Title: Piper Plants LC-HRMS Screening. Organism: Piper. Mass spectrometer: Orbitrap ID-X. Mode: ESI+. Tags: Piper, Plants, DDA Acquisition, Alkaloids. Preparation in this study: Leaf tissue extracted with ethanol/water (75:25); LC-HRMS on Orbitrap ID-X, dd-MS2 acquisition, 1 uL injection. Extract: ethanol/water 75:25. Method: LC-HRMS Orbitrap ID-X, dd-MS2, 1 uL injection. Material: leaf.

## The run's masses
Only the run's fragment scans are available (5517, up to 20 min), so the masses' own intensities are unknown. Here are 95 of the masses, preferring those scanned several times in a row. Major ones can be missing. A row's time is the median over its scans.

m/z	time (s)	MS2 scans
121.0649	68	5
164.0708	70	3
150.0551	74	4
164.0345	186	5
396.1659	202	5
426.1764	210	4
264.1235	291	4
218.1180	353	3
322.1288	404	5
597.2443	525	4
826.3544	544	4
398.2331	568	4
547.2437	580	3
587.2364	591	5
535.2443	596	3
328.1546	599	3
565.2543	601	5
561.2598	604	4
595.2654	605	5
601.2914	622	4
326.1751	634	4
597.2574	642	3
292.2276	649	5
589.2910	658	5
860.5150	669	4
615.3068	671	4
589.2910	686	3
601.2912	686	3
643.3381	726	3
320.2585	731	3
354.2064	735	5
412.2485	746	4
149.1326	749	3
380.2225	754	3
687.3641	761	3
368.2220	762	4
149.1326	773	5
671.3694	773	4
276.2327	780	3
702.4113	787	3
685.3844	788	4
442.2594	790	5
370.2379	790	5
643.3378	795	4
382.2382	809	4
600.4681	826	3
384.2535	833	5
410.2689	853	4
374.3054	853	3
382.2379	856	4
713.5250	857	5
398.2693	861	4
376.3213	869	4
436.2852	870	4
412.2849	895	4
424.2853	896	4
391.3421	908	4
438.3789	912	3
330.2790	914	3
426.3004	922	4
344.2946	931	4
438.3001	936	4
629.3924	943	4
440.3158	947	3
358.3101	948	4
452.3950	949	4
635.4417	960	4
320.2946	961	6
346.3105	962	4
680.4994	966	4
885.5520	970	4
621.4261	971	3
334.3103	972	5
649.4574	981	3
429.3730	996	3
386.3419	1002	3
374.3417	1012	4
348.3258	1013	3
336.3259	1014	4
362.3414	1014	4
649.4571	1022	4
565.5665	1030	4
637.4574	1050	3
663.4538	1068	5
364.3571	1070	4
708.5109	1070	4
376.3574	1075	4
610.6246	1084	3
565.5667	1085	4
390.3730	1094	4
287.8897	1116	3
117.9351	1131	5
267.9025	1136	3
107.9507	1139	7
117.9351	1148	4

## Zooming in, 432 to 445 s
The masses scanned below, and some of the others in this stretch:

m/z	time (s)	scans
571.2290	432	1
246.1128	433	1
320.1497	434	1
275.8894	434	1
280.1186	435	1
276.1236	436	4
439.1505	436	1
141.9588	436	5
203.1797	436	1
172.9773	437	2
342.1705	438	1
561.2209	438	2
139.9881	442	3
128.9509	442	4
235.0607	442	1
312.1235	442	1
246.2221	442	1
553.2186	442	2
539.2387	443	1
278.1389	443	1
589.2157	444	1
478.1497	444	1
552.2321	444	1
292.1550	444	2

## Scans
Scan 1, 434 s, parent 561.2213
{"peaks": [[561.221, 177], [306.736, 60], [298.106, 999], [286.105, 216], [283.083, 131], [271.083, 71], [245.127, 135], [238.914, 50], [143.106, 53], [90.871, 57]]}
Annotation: Ion formula probably C29H34N2NaO8+. Another ion of the same compound would help confirm this. Estimated probability 0.58.
Assigned peaks: 143.106 C8H15O2+; 245.127 C12H18N2NaO2+; 286.105 C14H17NNaO4+; 298.106 C15H17NNaO4+; 561.221 C29H34N2NaO8+ precursor

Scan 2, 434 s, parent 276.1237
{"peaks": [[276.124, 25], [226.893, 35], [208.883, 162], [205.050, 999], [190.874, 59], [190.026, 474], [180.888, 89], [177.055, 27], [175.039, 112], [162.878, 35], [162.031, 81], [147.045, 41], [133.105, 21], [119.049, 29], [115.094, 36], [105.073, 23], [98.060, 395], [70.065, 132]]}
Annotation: Tentatively COc1cc2c(cc1C=CC(=O)N1CCCC1)OCO2 or a related isomer (C15H17NO4, [M+H]+). Estimated probability 0.50.
Assigned peaks: 70.065 C4H8N+; 98.060 C5H8NO+; 147.045 C9H7O2+; 175.039 C10H7O3+; 190.026 C10H6O4+•; 205.050 C11H9O4+ (loss of C4H9N); 276.124 C15H18NO4+ precursor
Candidates for C15H17NO4 [M+H]+, with the chance of each: COc1cc2c(cc1C=CC(=O)N1CCCC1)OCO2 (0.20); COc1cc(C=CC(=O)N2CCCC2)cc2c1OCO2 (0.05); not listed (0.75)

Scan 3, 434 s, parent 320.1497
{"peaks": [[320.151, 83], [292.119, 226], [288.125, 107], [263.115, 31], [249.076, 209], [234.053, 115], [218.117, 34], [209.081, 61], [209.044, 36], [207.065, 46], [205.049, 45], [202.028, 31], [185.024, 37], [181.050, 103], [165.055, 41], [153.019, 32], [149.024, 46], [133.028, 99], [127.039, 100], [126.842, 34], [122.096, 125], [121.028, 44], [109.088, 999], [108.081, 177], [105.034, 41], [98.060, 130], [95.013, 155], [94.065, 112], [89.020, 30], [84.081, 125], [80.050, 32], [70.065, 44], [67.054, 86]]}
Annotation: Ion formula probably C17H22NO5+. Estimated probability 0.59.
Assigned peaks: 67.054 C5H7+; 70.065 C4H8N+; 84.081 C5H10N+; 94.065 C6H8N+; 95.013 C5H3O2+; 98.060 C5H8NO+; 105.034 C7H5O+; 108.081 C7H10N+; 121.028 C7H5O2+; 122.096 C8H12N+; 127.039 C6H7O3+; 133.028 C8H5O2+; 149.024 C8H5O3+; 165.055 C9H9O3+; 181.050 C9H9O4+; 205.049 C11H9O4+; 207.065 C11H11O4+; 209.081 C11H13O4+; 249.076 C13H13O5+ (loss of C4H9N); 292.119 C15H18NO5+ (loss of C2H4); 320.151 C17H22NO5+ precursor

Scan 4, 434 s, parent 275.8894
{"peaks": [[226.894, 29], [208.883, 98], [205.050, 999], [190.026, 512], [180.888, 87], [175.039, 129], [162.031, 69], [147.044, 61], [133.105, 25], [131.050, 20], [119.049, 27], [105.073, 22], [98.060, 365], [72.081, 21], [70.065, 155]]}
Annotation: Low-mass fragments fit 70.065 C4H8N+. Often a marker: 70.065 (proline immonium); isomers are possible. No formula scored well. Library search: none.

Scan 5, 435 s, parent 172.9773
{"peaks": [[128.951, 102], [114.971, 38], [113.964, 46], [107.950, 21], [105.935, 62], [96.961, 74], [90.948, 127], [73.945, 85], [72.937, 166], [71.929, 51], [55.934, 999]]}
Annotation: Likely inorganic or metal-containing ion. Estimated probability 0.80.

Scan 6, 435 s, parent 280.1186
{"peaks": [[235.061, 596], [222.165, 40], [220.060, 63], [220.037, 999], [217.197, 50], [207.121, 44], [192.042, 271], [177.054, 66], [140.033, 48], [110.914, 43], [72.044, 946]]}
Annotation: Losses from the precursor: C2H7N to 235.061. Ranked ion formulas (unconfirmed): C14H18NO5+ 0.88. If right, neutral C14H17NO5, [M+H]+. Under C14H18NO5+: fragments: 235.061 C12H11O5+, 220.060 C11H10NO4+, 177.054 C10H9O3+, 140.033 C6H6NO3+, 72.044 C3H6NO+. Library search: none.

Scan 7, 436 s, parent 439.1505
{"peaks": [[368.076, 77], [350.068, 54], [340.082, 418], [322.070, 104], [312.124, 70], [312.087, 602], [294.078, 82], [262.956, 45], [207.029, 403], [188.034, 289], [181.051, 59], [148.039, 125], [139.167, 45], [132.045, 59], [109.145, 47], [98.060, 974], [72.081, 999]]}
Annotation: Ion formula probably C23H23N2O7+. Estimated probability 0.51.
Assigned peaks: 72.081 C4H10N+; 98.060 C5H8NO+; 132.045 C8H6NO+; 148.039 C8H6NO2+; 188.034 C10H6NO3+; 207.029 C10H7O5+; 312.087 C17H14NO5+; 312.124 C18H18NO4+; 322.070 C18H12NO5+; 340.082 C18H14NO6+ (loss of C5H9NO); 368.076 C19H14NO7+ (loss of C4H9N)

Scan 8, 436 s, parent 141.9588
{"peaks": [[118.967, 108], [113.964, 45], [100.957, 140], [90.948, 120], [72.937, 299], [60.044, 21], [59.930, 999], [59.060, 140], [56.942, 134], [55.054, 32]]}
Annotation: Likely inorganic or metal-containing ion. Estimated probability 0.80.

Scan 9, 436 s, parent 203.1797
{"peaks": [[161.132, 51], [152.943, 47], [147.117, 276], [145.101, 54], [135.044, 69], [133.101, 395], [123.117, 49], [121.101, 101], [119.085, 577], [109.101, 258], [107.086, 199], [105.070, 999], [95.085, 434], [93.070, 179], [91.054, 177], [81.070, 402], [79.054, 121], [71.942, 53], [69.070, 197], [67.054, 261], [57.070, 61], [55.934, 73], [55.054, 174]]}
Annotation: Ion formula C15H23+; adduct and structure open. Estimated probability 1.00.
Assigned peaks: 55.054 C4H7+; 57.070 C4H9+; 67.054 C5H7+; 69.070 C5H9+; 79.054 C6H7+; 81.070 C6H9+; 91.054 C7H7+; 93.070 C7H9+; 95.085 C7H11+; 105.070 C8H9+ (loss of C7H14); 107.086 C8H11+ (loss of C7H12); 109.101 C8H13+ (loss of C7H10); 119.085 C9H11+ (loss of C6H12); 121.101 C9H13+ (loss of C6H10); 123.117 C9H15+ (loss of C6H8); 133.101 C10H13+ (loss of C5H10); 145.101 C11H13+ (loss of C4H10); 147.117 C11H15+ (loss of C4H8); 161.132 C12H17+ (loss of C3H6)

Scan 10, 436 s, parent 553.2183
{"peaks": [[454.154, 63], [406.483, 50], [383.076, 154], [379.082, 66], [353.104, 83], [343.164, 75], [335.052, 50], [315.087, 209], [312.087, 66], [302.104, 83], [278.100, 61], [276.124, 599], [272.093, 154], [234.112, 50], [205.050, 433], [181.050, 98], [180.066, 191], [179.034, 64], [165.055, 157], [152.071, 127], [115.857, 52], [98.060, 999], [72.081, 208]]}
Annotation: Ion formula probably C29H33N2O9+. Another ion of the same compound would help confirm this. Estimated probability 0.53.
Assigned peaks: 72.081 C4H10N+; 98.060 C5H8NO+; 152.071 C8H10NO2+; 165.055 C9H9O3+; 179.034 C9H7O4+; 180.066 C9H10NO3+; 181.050 C9H9O4+; 205.050 C11H9O4+; 234.112 C13H16NO3+; 276.124 C15H18NO4+; 312.087 C17H14NO5+; 315.087 C17H15O6+; 335.052 C14H11N2O8+; 343.164 C19H23N2O4+; 379.082 C21H15O7+; 383.076 C20H15O8+

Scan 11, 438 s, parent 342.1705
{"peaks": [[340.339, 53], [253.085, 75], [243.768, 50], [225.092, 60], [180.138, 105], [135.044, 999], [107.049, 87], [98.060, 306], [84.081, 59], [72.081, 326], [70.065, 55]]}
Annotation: Ion formula C20H24NO4+; adduct and structure open. Estimated probability 0.99.
Assigned peaks: 70.065 C4H8N+; 72.081 C4H10N+; 84.081 C5H10N+; 98.060 C5H8NO+; 107.049 C7H7O+; 135.044 C8H7O2+; 180.138 C11H18NO+; 225.092 C15H13O2+; 253.085 C16H13O3+ (loss of C4H11NO)

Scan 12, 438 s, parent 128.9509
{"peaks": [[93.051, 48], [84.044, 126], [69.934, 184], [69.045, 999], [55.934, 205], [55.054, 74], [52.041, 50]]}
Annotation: Ion formula probably C2H3Cl2O2+. This spectrum alone may not be enough to confirm it. Some main peaks are unassigned, so the spectrum may be mixed.

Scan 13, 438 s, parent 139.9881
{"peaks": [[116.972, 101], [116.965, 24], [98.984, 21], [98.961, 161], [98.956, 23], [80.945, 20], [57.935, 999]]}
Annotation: Likely inorganic or metal-containing ion. Estimated probability 0.80.

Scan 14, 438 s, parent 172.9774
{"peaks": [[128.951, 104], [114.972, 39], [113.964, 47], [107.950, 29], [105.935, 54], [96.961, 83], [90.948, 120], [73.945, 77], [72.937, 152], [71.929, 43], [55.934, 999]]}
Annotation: Likely inorganic or metal-containing ion. Estimated probability 0.80.

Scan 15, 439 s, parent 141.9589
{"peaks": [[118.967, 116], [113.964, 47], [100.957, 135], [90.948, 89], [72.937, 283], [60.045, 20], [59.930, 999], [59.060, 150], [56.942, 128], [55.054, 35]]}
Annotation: Likely inorganic or metal-containing ion. Estimated probability 0.80.

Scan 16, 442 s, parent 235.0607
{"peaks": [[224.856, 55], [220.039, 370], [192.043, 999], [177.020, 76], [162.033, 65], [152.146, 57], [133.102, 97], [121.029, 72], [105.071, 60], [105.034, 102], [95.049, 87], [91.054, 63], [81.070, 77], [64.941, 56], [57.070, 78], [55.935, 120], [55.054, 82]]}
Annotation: Ion formula C12H11O5+; adduct and structure open. A better scan would help confirm this.

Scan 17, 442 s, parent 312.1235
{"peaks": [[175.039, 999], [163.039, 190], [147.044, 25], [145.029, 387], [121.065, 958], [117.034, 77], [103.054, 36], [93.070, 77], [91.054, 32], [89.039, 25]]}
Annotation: Ion formula C18H18NO4+; adduct and structure open. Estimated probability 1.00.
Assigned peaks: 93.070 C7H9+; 117.034 C8H5O+; 121.065 C8H9O+; 145.029 C9H5O2+; 163.039 C9H7O3+; 175.039 C10H7O3+

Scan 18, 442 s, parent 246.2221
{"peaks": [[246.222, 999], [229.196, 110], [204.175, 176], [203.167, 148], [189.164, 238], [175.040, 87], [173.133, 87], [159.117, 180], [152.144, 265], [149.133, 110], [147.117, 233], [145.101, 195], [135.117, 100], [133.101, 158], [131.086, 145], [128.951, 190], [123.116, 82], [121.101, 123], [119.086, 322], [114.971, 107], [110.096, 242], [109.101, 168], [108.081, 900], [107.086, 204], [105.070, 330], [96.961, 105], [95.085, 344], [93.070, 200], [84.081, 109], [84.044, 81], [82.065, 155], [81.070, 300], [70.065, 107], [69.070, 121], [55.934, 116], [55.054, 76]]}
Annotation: Ion formula C17H28N+; adduct and structure open. Estimated probability 0.99.
Assigned peaks: 55.054 C4H7+; 69.070 C5H9+; 70.065 C4H8N+; 81.070 C6H9+; 82.065 C5H8N+; 84.081 C5H10N+; 93.070 C7H9+; 95.085 C7H11+; 105.070 C8H9+; 107.086 C8H11+; 108.081 C7H10N+; 109.101 C8H13+; 110.096 C7H12N+; 119.086 C9H11+; 121.101 C9H13+; 123.116 C9H15+; 131.086 C10H11+; 133.101 C10H13+; 135.117 C10H15+; 145.101 C11H13+; 147.117 C11H15+ (loss of C6H13N); 149.133 C11H17+ (loss of C6H11N); 152.144 C10H18N+ (loss of C7H10); 159.117 C12H15+ (loss of C5H13N); 173.133 C13H17+ (loss of C4H11N); 189.164 C14H21+ (loss of C3H7N); 203.167 C14H21N+•; 204.175 C14H22N+ (loss of C3H6); 246.222 C17H28N+ precursor

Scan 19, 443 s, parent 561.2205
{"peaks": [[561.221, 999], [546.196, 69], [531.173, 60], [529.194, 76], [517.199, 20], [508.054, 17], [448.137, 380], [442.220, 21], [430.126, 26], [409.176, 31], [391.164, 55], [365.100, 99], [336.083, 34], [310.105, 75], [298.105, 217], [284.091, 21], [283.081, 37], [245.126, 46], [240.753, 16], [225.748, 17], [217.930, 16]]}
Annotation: Ion formula probably C29H34N2NaO8+. Estimated probability 0.51.
Assigned peaks: 245.126 C12H18N2NaO2+; 283.081 C13H15O7+; 284.091 C16H14NO4+; 298.105 C15H17NNaO4+; 310.105 C16H17NNaO4+; 336.083 C17H15NNaO5+; 365.100 C19H18NaO6+; 430.126 C23H21NNaO6+; 448.137 C23H23NNaO7+; 529.194 C28H30N2NaO7+ (loss of CH4O); 531.173 C27H28N2NaO8+ (loss of C2H6); 546.196 C28H31N2NaO8+•; 561.221 C29H34N2NaO8+ precursor

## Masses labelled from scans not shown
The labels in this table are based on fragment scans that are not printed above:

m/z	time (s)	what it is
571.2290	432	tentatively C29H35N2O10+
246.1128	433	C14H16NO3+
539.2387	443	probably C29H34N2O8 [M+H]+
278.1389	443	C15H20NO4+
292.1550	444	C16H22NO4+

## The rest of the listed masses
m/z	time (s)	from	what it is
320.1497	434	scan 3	tentatively C17H22NO5+
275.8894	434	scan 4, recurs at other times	unassigned (perhaps background, or a peak's tail)
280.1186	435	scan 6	unassigned
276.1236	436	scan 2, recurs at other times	tentatively COc1cc2c(cc1C=CC(=O)N1CCCC1)OCO2 or an isomer, C15H17NO4 [M+H]+ (perhaps background, or a peak's tail)
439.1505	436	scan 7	tentatively C23H23N2O7+
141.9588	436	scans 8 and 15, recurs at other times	probably an inorganic or metal-containing ion (perhaps background, or a peak's tail)
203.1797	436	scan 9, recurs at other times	C15H23+ (perhaps background, or a peak's tail)
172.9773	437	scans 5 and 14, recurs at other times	probably an inorganic or metal-containing ion (perhaps background, or a peak's tail)
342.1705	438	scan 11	C20H24NO4+
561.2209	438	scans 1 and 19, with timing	probably [M+Na]+ of the molecule that gives 539.2387 (C29H34N2O8)
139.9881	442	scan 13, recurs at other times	probably an inorganic or metal-containing ion (perhaps background, or a peak's tail)
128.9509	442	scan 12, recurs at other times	tentatively C2H3Cl2O2+ (the spectrum may be mixed) (perhaps background, or a peak's tail)
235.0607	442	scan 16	probably C12H11O5+
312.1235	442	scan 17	C18H18NO4+
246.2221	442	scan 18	C17H28N+
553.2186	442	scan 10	tentatively C29H33N2O9+
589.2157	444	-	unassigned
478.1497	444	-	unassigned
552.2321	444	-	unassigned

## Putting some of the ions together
- At 443 s, 2 masses probably come from one molecule, C29H34N2O8: 539.2387 [M+H]+ and 561.2209 [M+Na]+.